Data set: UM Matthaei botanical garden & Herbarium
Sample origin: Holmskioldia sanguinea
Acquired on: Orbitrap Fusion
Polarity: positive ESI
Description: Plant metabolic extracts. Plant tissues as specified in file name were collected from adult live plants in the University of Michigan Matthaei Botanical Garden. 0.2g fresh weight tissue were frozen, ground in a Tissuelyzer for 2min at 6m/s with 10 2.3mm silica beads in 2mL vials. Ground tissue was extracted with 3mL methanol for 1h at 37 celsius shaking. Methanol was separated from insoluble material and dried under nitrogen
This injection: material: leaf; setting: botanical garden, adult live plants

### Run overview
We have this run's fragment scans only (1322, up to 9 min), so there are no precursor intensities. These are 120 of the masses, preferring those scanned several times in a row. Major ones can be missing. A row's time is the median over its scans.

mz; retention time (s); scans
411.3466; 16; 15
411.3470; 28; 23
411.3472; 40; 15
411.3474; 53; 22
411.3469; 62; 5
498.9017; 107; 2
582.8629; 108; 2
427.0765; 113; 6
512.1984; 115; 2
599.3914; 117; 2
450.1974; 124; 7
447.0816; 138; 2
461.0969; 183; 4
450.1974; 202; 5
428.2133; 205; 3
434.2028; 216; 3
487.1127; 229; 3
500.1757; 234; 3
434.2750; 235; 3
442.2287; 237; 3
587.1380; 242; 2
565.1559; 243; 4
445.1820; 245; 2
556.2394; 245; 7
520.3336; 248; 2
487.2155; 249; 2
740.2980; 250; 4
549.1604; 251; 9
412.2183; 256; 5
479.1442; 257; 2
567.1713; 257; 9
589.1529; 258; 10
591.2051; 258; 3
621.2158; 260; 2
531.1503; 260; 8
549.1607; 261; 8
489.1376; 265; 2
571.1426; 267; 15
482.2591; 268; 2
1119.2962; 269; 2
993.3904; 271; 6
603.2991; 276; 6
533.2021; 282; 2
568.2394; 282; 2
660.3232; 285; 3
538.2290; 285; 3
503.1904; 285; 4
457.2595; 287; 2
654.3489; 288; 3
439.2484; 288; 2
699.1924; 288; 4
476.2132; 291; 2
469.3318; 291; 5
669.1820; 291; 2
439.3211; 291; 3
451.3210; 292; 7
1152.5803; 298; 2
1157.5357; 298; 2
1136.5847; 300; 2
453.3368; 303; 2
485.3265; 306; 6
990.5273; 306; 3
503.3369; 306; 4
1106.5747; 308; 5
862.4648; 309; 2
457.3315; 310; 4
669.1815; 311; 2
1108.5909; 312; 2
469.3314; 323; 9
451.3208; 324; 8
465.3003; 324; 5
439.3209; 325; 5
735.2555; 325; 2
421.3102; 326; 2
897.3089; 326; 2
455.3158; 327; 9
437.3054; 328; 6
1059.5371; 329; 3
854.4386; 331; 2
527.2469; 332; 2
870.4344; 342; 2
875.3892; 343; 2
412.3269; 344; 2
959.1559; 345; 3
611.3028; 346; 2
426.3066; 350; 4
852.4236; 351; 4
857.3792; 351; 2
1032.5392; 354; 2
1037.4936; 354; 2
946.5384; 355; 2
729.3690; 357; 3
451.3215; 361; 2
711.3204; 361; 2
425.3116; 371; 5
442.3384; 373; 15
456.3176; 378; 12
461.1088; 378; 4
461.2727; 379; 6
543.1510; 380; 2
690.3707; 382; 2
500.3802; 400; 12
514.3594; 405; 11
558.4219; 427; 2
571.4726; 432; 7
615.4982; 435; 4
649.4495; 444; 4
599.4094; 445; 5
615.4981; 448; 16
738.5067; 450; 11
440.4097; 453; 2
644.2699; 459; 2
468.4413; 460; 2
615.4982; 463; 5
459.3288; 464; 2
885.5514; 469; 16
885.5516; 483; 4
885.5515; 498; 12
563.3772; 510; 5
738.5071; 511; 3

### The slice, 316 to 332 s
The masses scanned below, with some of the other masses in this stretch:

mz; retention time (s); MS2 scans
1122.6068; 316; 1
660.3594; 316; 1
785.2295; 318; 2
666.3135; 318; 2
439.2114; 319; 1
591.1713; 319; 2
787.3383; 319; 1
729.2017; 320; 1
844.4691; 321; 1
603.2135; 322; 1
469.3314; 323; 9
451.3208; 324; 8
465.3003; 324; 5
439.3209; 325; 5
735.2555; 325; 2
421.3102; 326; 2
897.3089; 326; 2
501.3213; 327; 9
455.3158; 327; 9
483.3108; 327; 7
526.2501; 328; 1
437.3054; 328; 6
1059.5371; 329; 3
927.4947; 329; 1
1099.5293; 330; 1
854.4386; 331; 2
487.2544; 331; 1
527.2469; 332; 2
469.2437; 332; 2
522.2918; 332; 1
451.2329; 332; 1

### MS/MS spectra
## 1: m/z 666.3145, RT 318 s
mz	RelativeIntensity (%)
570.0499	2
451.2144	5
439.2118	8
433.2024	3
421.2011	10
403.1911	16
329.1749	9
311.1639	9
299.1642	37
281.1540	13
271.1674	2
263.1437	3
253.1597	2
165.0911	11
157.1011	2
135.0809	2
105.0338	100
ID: Ion C33H48NO13+, likely [M+NH4]+ of C33H44O13; structure open. A better scan would help confirm this.
Assigned peaks:
105.0338: C7H5O+
165.0911: C10H13O2+
281.1540: C19H21O2+
299.1642: C19H23O3+
311.1639: C20H23O3+
329.1749: C20H25O4+
439.2118: C26H31O6+

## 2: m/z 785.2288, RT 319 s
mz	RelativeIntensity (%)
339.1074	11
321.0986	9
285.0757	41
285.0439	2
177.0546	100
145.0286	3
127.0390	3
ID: The ion is C38H41O18+.
Assigned peaks:
177.0546: C10H9O3+
285.0757: C16H13O5+
321.0986: C16H17O7+
339.1074: C16H19O8+

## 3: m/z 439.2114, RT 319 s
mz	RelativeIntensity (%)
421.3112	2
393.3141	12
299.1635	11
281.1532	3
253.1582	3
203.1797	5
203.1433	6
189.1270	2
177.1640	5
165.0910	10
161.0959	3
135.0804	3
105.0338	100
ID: Tentative composition C26H31O6+.
Assigned peaks:
105.0338: C7H5O+
165.0910: C10H13O2+
177.1640: C13H21+
203.1433: C14H19O+
203.1797: C15H23+

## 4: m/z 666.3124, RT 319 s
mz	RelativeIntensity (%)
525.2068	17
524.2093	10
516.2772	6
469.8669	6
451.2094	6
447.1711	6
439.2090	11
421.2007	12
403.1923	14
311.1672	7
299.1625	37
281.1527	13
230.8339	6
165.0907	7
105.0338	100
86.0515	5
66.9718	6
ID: Tentative composition C33H48NO13+. A better scan would help confirm this.

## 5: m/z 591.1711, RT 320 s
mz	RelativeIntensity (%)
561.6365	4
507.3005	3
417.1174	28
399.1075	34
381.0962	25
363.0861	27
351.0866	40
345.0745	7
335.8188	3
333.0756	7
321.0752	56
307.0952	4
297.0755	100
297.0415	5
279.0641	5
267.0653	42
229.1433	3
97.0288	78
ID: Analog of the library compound (O=c1c(-c2ccc(OC3OC(CO)C(O)C(O)C3O)cc2)coc2c(C3OC(CO)C(O)C(O)C3O)c(O)ccc12); mass difference +12.0000, +C. That gives C28H30O14 ([M+H]+). The formula is firmer than the structure.
Assigned peaks:
97.0288: C5H5O2+
267.0653: C16H11O4+
297.0755: C17H13O5+
333.0756: C20H13O5+
351.0866: C20H15O6+
363.0861: C21H15O6+
399.1075: C21H19O8+
417.1174: C21H21O9+

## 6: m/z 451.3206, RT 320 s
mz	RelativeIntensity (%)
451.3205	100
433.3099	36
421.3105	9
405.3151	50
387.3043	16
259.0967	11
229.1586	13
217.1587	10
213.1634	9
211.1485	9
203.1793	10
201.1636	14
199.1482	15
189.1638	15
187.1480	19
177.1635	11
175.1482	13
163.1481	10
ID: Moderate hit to Dysolenticin B, CC(C)=CC1C=C(C2CCC3(C)C4=CCC5C(C)(C)C(=O)CCC5(C)C4CCC23C)C(=O)O1; C30H42O3 as [M+H]+. The formula is firmer than the structure.
Assigned peaks:
163.1481: C12H19+
175.1482: C13H19+
177.1635: C13H21+
187.1480: C14H19+
189.1638: C14H21+
199.1482: C15H19+
201.1636: C15H21+
203.1793: C15H23+
211.1485: C16H19+
213.1634: C16H21+
217.1587: C15H21O+
229.1586: C16H21O+
387.3043: C29H39+
405.3151: C29H41O+
433.3099: C30H41O2+
451.3205: C30H43O3+ (precursor)

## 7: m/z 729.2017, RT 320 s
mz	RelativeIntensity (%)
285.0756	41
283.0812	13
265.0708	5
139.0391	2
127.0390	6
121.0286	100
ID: Tentative composition C35H37O17+. Class: Flavonoids. A better scan would help confirm this.
Assigned peaks:
121.0286: C7H5O2+
127.0390: C6H7O3+
265.0708: C13H13O6+
283.0812: C13H15O7+
285.0756: C16H13O5+

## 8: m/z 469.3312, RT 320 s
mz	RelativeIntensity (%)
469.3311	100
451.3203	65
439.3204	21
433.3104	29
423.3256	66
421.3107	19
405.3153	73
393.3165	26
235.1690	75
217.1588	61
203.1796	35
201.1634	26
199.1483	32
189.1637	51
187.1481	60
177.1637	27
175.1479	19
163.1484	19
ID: The ion is C30H45O4+.
Assigned peaks:
163.1484: C12H19+
175.1479: C13H19+
177.1637: C13H21+
187.1481: C14H19+
189.1637: C14H21+
199.1483: C15H19+
201.1634: C15H21+
203.1796: C15H23+
217.1588: C15H21O+
235.1690: C15H23O2+
393.3165: C28H41O+
405.3153: C29H41O+
421.3107: C29H41O2+
423.3256: C29H43O2+
433.3104: C30H41O2+
439.3204: C29H43O3+
451.3203: C30H43O3+
469.3311: C30H45O4+ (precursor)

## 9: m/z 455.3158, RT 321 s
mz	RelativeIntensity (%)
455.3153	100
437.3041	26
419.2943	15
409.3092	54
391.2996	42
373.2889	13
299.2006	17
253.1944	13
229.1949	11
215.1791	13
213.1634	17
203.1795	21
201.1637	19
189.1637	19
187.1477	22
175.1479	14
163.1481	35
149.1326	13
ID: The ion is C29H43O4+.
Assigned peaks:
149.1326: C11H17+
163.1481: C12H19+
175.1479: C13H19+
187.1477: C14H19+
189.1637: C14H21+
201.1637: C15H21+
203.1795: C15H23+
213.1634: C16H21+
215.1791: C16H23+
229.1949: C17H25+
299.2006: C20H27O2+
373.2889: C28H37+
391.2996: C28H39O+
419.2943: C29H39O2+
455.3153: C29H43O4+ (precursor)

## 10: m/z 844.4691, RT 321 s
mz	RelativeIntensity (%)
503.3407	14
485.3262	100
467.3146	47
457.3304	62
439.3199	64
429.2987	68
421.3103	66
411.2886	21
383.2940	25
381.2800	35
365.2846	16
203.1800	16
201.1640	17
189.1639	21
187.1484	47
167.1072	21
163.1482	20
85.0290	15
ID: [M+NH4]+ of C42H66O16; probably 3-Glu-28-Glu Medicagenic acid (NMR), CC1(C)CCC2(C(=O)OC3OC(CO)C(O)C(O)C3O)CCC3(C)C(=CCC4C5(C)CC(O)C(OC6OC(CO)C(O)C(O)C6O)C(C)(C(=O)O)C5CCC43C)C2C1 or a near isomer.
Assigned peaks:
85.0290: C4H5O2+
163.1482: C12H19+
167.1072: C10H15O2+
187.1484: C14H19+
189.1639: C14H21+
201.1640: C15H21+
203.1800: C15H23+
365.2846: C26H37O+
381.2800: C26H37O2+
383.2940: C26H39O2+
421.3103: C29H41O2+
485.3262: C30H45O5+

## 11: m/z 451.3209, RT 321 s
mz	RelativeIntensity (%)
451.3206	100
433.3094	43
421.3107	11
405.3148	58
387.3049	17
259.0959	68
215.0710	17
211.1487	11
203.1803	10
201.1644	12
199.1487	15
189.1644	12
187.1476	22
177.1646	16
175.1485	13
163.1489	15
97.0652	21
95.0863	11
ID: The ion is C30H43O3+.
Assigned peaks:
95.0863: C7H11+
97.0652: C6H9O+
163.1489: C12H19+
175.1485: C13H19+
177.1646: C13H21+
187.1476: C14H19+
189.1644: C14H21+
199.1487: C15H19+
201.1644: C15H21+
203.1803: C15H23+
211.1487: C16H19+
215.0710: C13H11O3+
387.3049: C29H39+
405.3148: C29H41O+
421.3107: C29H41O2+
433.3094: C30H41O2+
451.3206: C30H43O3+ (precursor)

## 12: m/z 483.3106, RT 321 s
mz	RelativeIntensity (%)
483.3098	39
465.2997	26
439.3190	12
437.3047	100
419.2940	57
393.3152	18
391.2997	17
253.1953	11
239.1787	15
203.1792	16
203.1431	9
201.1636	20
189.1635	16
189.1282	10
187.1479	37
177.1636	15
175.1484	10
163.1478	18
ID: The ion is C30H43O5+.
Assigned peaks:
163.1478: C12H19+
175.1484: C13H19+
177.1636: C13H21+
187.1479: C14H19+
189.1282: C13H17O+
189.1635: C14H21+
201.1636: C15H21+
203.1431: C14H19O+
203.1792: C15H23+
253.1953: C19H25+
391.2997: C28H39O+
393.3152: C28H41O+
419.2940: C29H39O2+
437.3047: C29H41O3+
465.2997: C30H41O4+
483.3098: C30H43O5+ (precursor)

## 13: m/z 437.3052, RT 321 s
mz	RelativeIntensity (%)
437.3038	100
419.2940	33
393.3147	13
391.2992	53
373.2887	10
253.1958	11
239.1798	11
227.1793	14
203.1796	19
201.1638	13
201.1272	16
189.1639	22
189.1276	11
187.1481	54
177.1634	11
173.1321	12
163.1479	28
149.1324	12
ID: The ion is C29H41O3+.
Assigned peaks:
149.1324: C11H17+
163.1479: C12H19+
173.1321: C13H17+
177.1634: C13H21+
187.1481: C14H19+
189.1276: C13H17O+
189.1639: C14H21+
201.1272: C14H17O+
201.1638: C15H21+
203.1796: C15H23+
227.1793: C17H23+
239.1798: C18H23+
253.1958: C19H25+
373.2887: C28H37+
391.2992: C28H39O+
393.3147: C28H41O+
419.2940: C29H39O2+
437.3038: C29H41O3+ (precursor)

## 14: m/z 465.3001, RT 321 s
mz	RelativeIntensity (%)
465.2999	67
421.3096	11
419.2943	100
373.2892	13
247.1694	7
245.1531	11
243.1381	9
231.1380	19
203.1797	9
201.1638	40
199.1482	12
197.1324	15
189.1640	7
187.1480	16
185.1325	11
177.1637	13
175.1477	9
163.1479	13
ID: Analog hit: Dysolenticin B | CC(C)=CC1C=C(C2CCC3(C)C4=CCC5C(C)(C)C(=O)CCC5(C)C4CCC23C)C(=O)O1 | [M+H]+ | delta +13.9793 | +O -H2. Formula C30H40O4, [M+H]+. Probably CH2 oxidized to a carbonyl; the site is not known. The link is tentative.
Assigned peaks:
163.1479: C12H19+
175.1477: C13H19+
177.1637: C13H21+
185.1325: C14H17+
187.1480: C14H19+
189.1640: C14H21+
197.1324: C15H17+
199.1482: C15H19+
201.1638: C15H21+
203.1797: C15H23+
231.1380: C15H19O2+
243.1381: C16H19O2+
245.1531: C16H21O2+
419.2943: C29H39O2+
465.2999: C30H41O4+ (precursor)

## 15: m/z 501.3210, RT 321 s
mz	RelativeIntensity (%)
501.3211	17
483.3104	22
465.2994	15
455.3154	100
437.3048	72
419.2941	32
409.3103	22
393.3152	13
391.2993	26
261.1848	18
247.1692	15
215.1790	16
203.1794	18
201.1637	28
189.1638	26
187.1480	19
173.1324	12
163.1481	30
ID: The ion is C30H45O6+.
Assigned peaks:
163.1481: C12H19+
173.1324: C13H17+
187.1480: C14H19+
189.1638: C14H21+
201.1637: C15H21+
203.1794: C15H23+
215.1790: C16H23+
247.1692: C16H23O2+
261.1848: C17H25O2+
391.2993: C28H39O+
393.3152: C28H41O+
409.3103: C28H41O2+
419.2941: C29H39O2+
437.3048: C29H41O3+
455.3154: C29H43O4+
465.2994: C30H41O4+
483.3104: C30H43O5+
501.3211: C30H45O6+ (precursor)

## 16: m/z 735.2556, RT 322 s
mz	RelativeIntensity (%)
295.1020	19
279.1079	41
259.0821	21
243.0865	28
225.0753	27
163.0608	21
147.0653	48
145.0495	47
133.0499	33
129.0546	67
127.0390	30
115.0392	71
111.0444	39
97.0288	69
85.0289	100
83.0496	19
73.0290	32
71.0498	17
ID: The ion is C28H47O22+.
Assigned peaks:
71.0498: C4H7O+
73.0290: C3H5O2+
83.0496: C5H7O+
85.0289: C4H5O2+
97.0288: C5H5O2+
111.0444: C6H7O2+
115.0392: C5H7O3+
127.0390: C6H7O3+
129.0546: C6H9O3+
133.0499: C5H9O4+
145.0495: C6H9O4+
147.0653: C6H11O4+
163.0608: C6H11O5+
225.0753: C11H13O5+
243.0865: C11H15O6+
259.0821: C11H15O7+
279.1079: C11H19O8+
295.1020: C11H19O9+

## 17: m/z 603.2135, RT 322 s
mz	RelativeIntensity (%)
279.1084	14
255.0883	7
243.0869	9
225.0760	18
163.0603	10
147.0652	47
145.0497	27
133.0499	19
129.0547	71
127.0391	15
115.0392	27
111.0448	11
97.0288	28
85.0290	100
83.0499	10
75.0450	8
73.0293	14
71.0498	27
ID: The ion is C23H39O18+. Class: Organooxygen compounds.
Assigned peaks:
71.0498: C4H7O+
73.0293: C3H5O2+
75.0450: C3H7O2+
83.0499: C5H7O+
85.0290: C4H5O2+
97.0288: C5H5O2+
111.0448: C6H7O2+
115.0392: C5H7O3+
127.0391: C6H7O3+
129.0547: C6H9O3+
133.0499: C5H9O4+
145.0497: C6H9O4+
147.0652: C6H11O4+
163.0603: C6H11O5+
225.0760: C11H13O5+
243.0869: C11H15O6+
279.1084: C11H19O8+

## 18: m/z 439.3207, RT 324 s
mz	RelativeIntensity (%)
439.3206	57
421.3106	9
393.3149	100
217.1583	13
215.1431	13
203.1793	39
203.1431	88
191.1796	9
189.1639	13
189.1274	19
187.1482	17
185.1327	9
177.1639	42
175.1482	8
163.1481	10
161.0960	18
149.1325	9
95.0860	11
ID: The ion is C29H43O3+.
Assigned peaks:
95.0860: C7H11+
149.1325: C11H17+
161.0960: C11H13O+
163.1481: C12H19+
175.1482: C13H19+
177.1639: C13H21+
185.1327: C14H17+
187.1482: C14H19+
189.1274: C13H17O+
189.1639: C14H21+
191.1796: C14H23+
203.1431: C14H19O+
203.1793: C15H23+
215.1431: C15H19O+
217.1583: C15H21O+
393.3149: C28H41O+
421.3106: C29H41O2+
439.3206: C29H43O3+ (precursor)

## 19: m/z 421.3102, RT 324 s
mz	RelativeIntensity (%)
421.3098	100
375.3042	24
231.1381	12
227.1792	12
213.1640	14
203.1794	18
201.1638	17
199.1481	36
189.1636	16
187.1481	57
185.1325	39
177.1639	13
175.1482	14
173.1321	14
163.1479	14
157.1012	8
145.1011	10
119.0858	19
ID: The ion is C29H41O2+.
Assigned peaks:
119.0858: C9H11+
145.1011: C11H13+
157.1012: C12H13+
163.1479: C12H19+
173.1321: C13H17+
175.1482: C13H19+
177.1639: C13H21+
185.1325: C14H17+
187.1481: C14H19+
189.1636: C14H21+
199.1481: C15H19+
201.1638: C15H21+
203.1794: C15H23+
213.1640: C16H21+
227.1792: C17H23+
231.1381: C15H19O2+
375.3042: C28H39+
421.3098: C29H41O2+ (precursor)

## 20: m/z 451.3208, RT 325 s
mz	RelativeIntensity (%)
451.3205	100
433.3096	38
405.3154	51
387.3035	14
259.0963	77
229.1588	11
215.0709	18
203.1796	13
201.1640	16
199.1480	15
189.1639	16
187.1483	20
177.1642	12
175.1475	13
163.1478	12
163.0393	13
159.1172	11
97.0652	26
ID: The ion is C30H43O3+.
Assigned peaks:
97.0652: C6H9O+
159.1172: C12H15+
163.0393: C9H7O3+
163.1478: C12H19+
175.1475: C13H19+
177.1642: C13H21+
187.1483: C14H19+
189.1639: C14H21+
199.1480: C15H19+
201.1640: C15H21+
203.1796: C15H23+
215.0709: C13H11O3+
229.1588: C16H21O+
405.3154: C29H41O+
433.3096: C30H41O2+
451.3205: C30H43O3+ (precursor)

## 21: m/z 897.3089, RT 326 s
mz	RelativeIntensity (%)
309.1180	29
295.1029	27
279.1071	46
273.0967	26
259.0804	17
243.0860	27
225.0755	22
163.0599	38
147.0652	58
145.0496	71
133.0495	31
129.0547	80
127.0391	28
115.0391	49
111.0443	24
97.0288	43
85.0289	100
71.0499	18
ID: Tentative composition C34H57O27+.
Assigned peaks:
71.0499: C4H7O+
85.0289: C4H5O2+
97.0288: C5H5O2+
111.0443: C6H7O2+
115.0391: C5H7O3+
127.0391: C6H7O3+
129.0547: C6H9O3+
133.0495: C5H9O4+
145.0496: C6H9O4+
147.0652: C6H11O4+
163.0599: C6H11O5+
225.0755: C11H13O5+
243.0860: C11H15O6+
273.0967: C12H17O7+
279.1071: C11H19O8+
295.1029: C11H19O9+
309.1180: C12H21O9+

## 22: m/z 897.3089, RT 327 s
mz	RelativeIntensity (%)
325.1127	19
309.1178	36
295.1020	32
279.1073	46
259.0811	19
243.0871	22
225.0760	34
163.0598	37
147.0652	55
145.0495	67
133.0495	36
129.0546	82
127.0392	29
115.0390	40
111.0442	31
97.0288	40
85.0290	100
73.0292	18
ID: Tentative composition C34H57O27+.
Assigned peaks:
73.0292: C3H5O2+
85.0290: C4H5O2+
97.0288: C5H5O2+
111.0442: C6H7O2+
115.0390: C5H7O3+
127.0392: C6H7O3+
129.0546: C6H9O3+
133.0495: C5H9O4+
145.0495: C6H9O4+
147.0652: C6H11O4+
163.0598: C6H11O5+
225.0760: C11H13O5+
243.0871: C11H15O6+
259.0811: C11H15O7+
279.1073: C11H19O8+
295.1020: C11H19O9+
309.1178: C12H21O9+
325.1127: C12H21O10+

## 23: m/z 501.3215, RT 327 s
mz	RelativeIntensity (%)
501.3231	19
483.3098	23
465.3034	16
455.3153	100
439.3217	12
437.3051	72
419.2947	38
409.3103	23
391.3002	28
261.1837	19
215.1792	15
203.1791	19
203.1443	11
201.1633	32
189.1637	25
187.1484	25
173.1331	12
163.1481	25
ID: Ion C30H45O6+, likely [M+H]+ of C30H44O6; structure open.
Assigned peaks:
163.1481: C12H19+
173.1331: C13H17+
187.1484: C14H19+
189.1637: C14H21+
201.1633: C15H21+
203.1443: C14H19O+
203.1791: C15H23+
215.1792: C16H23+
391.3002: C28H39O+
409.3103: C28H41O2+
419.2947: C29H39O2+
437.3051: C29H41O3+
439.3217: C29H43O3+
455.3153: C29H43O4+
483.3098: C30H43O5+
501.3231: C30H45O6+ (precursor)

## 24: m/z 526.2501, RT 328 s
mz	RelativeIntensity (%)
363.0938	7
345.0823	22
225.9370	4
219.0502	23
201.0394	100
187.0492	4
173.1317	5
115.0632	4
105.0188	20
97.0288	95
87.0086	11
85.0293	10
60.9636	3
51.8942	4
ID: Ion C22H40NO13+, likely [M+NH4]+ of C22H36O13; structure open.
Assigned peaks:
85.0293: C4H5O2+
87.0086: C3H3O3+
97.0288: C5H5O2+
105.0188: C3H5O4+
201.0394: C8H9O6+
219.0502: C8H11O7+

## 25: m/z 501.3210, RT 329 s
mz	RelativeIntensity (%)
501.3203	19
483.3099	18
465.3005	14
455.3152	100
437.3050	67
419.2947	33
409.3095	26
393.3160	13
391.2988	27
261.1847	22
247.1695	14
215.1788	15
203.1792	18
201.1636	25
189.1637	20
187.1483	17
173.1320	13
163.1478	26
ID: Ion C30H45O6+, likely [M+H]+ of C30H44O6; structure open.
Assigned peaks:
163.1478: C12H19+
173.1320: C13H17+
187.1483: C14H19+
189.1637: C14H21+
201.1636: C15H21+
203.1792: C15H23+
247.1695: C16H23O2+
261.1847: C17H25O2+
393.3160: C28H41O+
409.3095: C28H41O2+
419.2947: C29H39O2+
437.3050: C29H41O3+
455.3152: C29H43O4+
465.3005: C30H41O4+
483.3099: C30H43O5+
501.3203: C30H45O6+ (precursor)

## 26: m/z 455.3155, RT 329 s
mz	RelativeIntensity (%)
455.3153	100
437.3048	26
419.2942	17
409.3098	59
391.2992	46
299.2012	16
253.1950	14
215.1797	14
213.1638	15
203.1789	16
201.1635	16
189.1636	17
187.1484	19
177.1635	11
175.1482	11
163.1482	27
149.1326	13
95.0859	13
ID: The ion is C29H43O4+.
Assigned peaks:
95.0859: C7H11+
149.1326: C11H17+
163.1482: C12H19+
175.1482: C13H19+
177.1635: C13H21+
187.1484: C14H19+
189.1636: C14H21+
201.1635: C15H21+
203.1789: C15H23+
213.1638: C16H21+
215.1797: C16H23+
253.1950: C19H25+
299.2012: C20H27O2+
391.2992: C28H39O+
409.3098: C28H41O2+
419.2942: C29H39O2+
437.3048: C29H41O3+
455.3153: C29H43O4+ (precursor)

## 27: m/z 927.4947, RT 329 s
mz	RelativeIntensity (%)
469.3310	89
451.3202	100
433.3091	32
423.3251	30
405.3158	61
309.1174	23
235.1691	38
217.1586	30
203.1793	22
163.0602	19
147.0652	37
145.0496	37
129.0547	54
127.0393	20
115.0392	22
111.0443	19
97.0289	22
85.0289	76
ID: Tentative composition C47H75O18+.
Assigned peaks:
85.0289: C4H5O2+
97.0289: C5H5O2+
111.0443: C6H7O2+
115.0392: C5H7O3+
127.0393: C6H7O3+
129.0547: C6H9O3+
145.0496: C6H9O4+
147.0652: C6H11O4+
163.0602: C6H11O5+
203.1793: C15H23+
217.1586: C15H21O+
235.1691: C15H23O2+
405.3158: C29H41O+
423.3251: C29H43O2+
451.3202: C30H43O3+
469.3310: C30H45O4+

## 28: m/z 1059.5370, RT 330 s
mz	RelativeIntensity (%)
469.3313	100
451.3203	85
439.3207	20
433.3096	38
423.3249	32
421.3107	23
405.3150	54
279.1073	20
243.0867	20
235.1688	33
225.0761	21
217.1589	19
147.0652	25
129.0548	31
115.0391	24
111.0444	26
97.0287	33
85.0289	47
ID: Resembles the [M+H-H2O]+ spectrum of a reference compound (CC1OC(OC2C(O)COC(OC3C(C)OC(OC4C(OC(=O)C56CCC(C)(C)CC5C5=CCC7C8(C)CC(O)C(O)C(C)(CO)C8C(O)CC7(C)C5(C)CC6)OCC(O)C4O)C(O)C3O)C2O)C(O)C(O)C1O, m/z 1043.5421); the precursor differs by +O. That gives C52H83O22+. Suggests an extra oxygen (hydroxylated or oxidized form). Treat the relationship as a lead only.
Assigned peaks:
85.0289: C4H5O2+
97.0287: C5H5O2+
111.0444: C6H7O2+
115.0391: C5H7O3+
129.0548: C6H9O3+
147.0652: C6H11O4+
217.1589: C15H21O+
225.0761: C11H13O5+
235.1688: C15H23O2+
243.0867: C11H15O6+
279.1073: C11H19O8+
405.3150: C29H41O+
421.3107: C29H41O2+
433.3096: C30H41O2+
439.3207: C29H43O3+
451.3203: C30H43O3+
469.3313: C30H45O4+

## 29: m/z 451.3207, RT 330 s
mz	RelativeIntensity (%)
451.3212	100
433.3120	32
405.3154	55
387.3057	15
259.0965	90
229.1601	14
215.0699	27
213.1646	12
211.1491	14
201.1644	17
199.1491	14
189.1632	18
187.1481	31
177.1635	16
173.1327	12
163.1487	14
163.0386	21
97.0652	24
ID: The ion is C30H43O3+.
Assigned peaks:
97.0652: C6H9O+
163.0386: C9H7O3+
163.1487: C12H19+
173.1327: C13H17+
177.1635: C13H21+
187.1481: C14H19+
189.1632: C14H21+
199.1491: C15H19+
201.1644: C15H21+
211.1491: C16H19+
213.1646: C16H21+
215.0699: C13H11O3+
229.1601: C16H21O+
387.3057: C29H39+
405.3154: C29H41O+
433.3120: C30H41O2+
451.3212: C30H43O3+ (precursor)

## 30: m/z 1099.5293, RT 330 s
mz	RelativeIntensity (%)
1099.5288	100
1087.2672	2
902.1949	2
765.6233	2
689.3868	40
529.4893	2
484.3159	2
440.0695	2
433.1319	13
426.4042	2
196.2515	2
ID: Tentative composition C52H84NaO23+.
Assigned peaks:
433.1319: C16H26NaO12+
689.3868: C36H58NaO11+
1099.5288: C52H84NaO23+ (precursor)
Chance of each structure for C52H84O23 [M+Na]+:
CC1OC(OC2C(OC(=O)C34CCC(C)(C)CC3C3=CCC5C6(C)CC(O)C(OC7OC(CO)C(O)C(O)C7O)C(C)(CO)C6CCC5(C)C3(C)CC4O)OCC(O)C2O)C(O)C(O)C1OC1OCC(O)C(O)C1O: 0.42
not listed: 0.58

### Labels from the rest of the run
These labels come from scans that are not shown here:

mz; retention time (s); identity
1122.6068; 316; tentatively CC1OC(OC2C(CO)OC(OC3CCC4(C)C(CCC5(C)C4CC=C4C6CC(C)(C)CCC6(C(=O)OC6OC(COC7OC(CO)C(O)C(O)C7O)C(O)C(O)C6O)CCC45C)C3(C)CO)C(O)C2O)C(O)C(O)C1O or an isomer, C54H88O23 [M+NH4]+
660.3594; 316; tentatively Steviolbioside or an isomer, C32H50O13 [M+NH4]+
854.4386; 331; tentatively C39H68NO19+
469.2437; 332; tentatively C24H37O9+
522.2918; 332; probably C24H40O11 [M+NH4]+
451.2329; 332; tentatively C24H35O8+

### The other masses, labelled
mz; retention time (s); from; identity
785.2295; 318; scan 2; C38H41O18+
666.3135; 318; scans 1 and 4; probably C33H44O13 [M+NH4]+
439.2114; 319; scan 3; tentatively C26H31O6+
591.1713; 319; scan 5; probably C28H30O14 [M+H]+
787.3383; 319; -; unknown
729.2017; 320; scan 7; tentatively C35H37O17+
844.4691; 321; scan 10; likely 3-Glu-28-Glu Medicagenic acid (NMR) or an isomer, C42H66O16 [M+NH4]+
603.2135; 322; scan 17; C23H39O18+
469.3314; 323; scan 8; C30H45O4+
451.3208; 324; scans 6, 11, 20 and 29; tentatively Dysolenticin B or an isomer, C30H42O3 [M+H]+
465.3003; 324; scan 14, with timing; probably [M+H-2H2O]+ of the molecule that gives 501.3213 (C30H44O6)
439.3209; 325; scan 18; C29H43O3+
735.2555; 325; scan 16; C28H47O22+
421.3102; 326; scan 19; C29H41O2+
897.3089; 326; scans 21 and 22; tentatively C34H57O27+
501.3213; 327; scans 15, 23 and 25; probably C30H44O6 [M+H]+
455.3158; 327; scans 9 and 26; C29H43O4+
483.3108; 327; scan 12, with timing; probably [M+H-H2O]+ of the molecule that gives 501.3213 (C30H44O6)
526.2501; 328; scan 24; probably C22H36O13 [M+NH4]+
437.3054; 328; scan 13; C29H41O3+
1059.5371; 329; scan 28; C52H83O22+
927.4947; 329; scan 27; tentatively C47H75O18+
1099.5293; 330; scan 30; tentatively C52H84NaO23+
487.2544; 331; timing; probably [M+H-H2O]+ of the molecule that gives 522.2918 (C24H40O11)
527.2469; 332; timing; probably [M+Na]+ of the molecule that gives 522.2918 (C24H40O11)

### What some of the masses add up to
- At 327 s, 3 masses probably come from one molecule, C30H44O6: 501.3213 [M+H]+, 483.3108 [M+H-H2O]+ and 465.3003 [M+H-2H2O]+.
- At 332 s, 3 masses probably come from one molecule, C24H40O11: 522.2918 [M+NH4]+, 527.2469 [M+Na]+ and 487.2544 [M+H-H2O]+.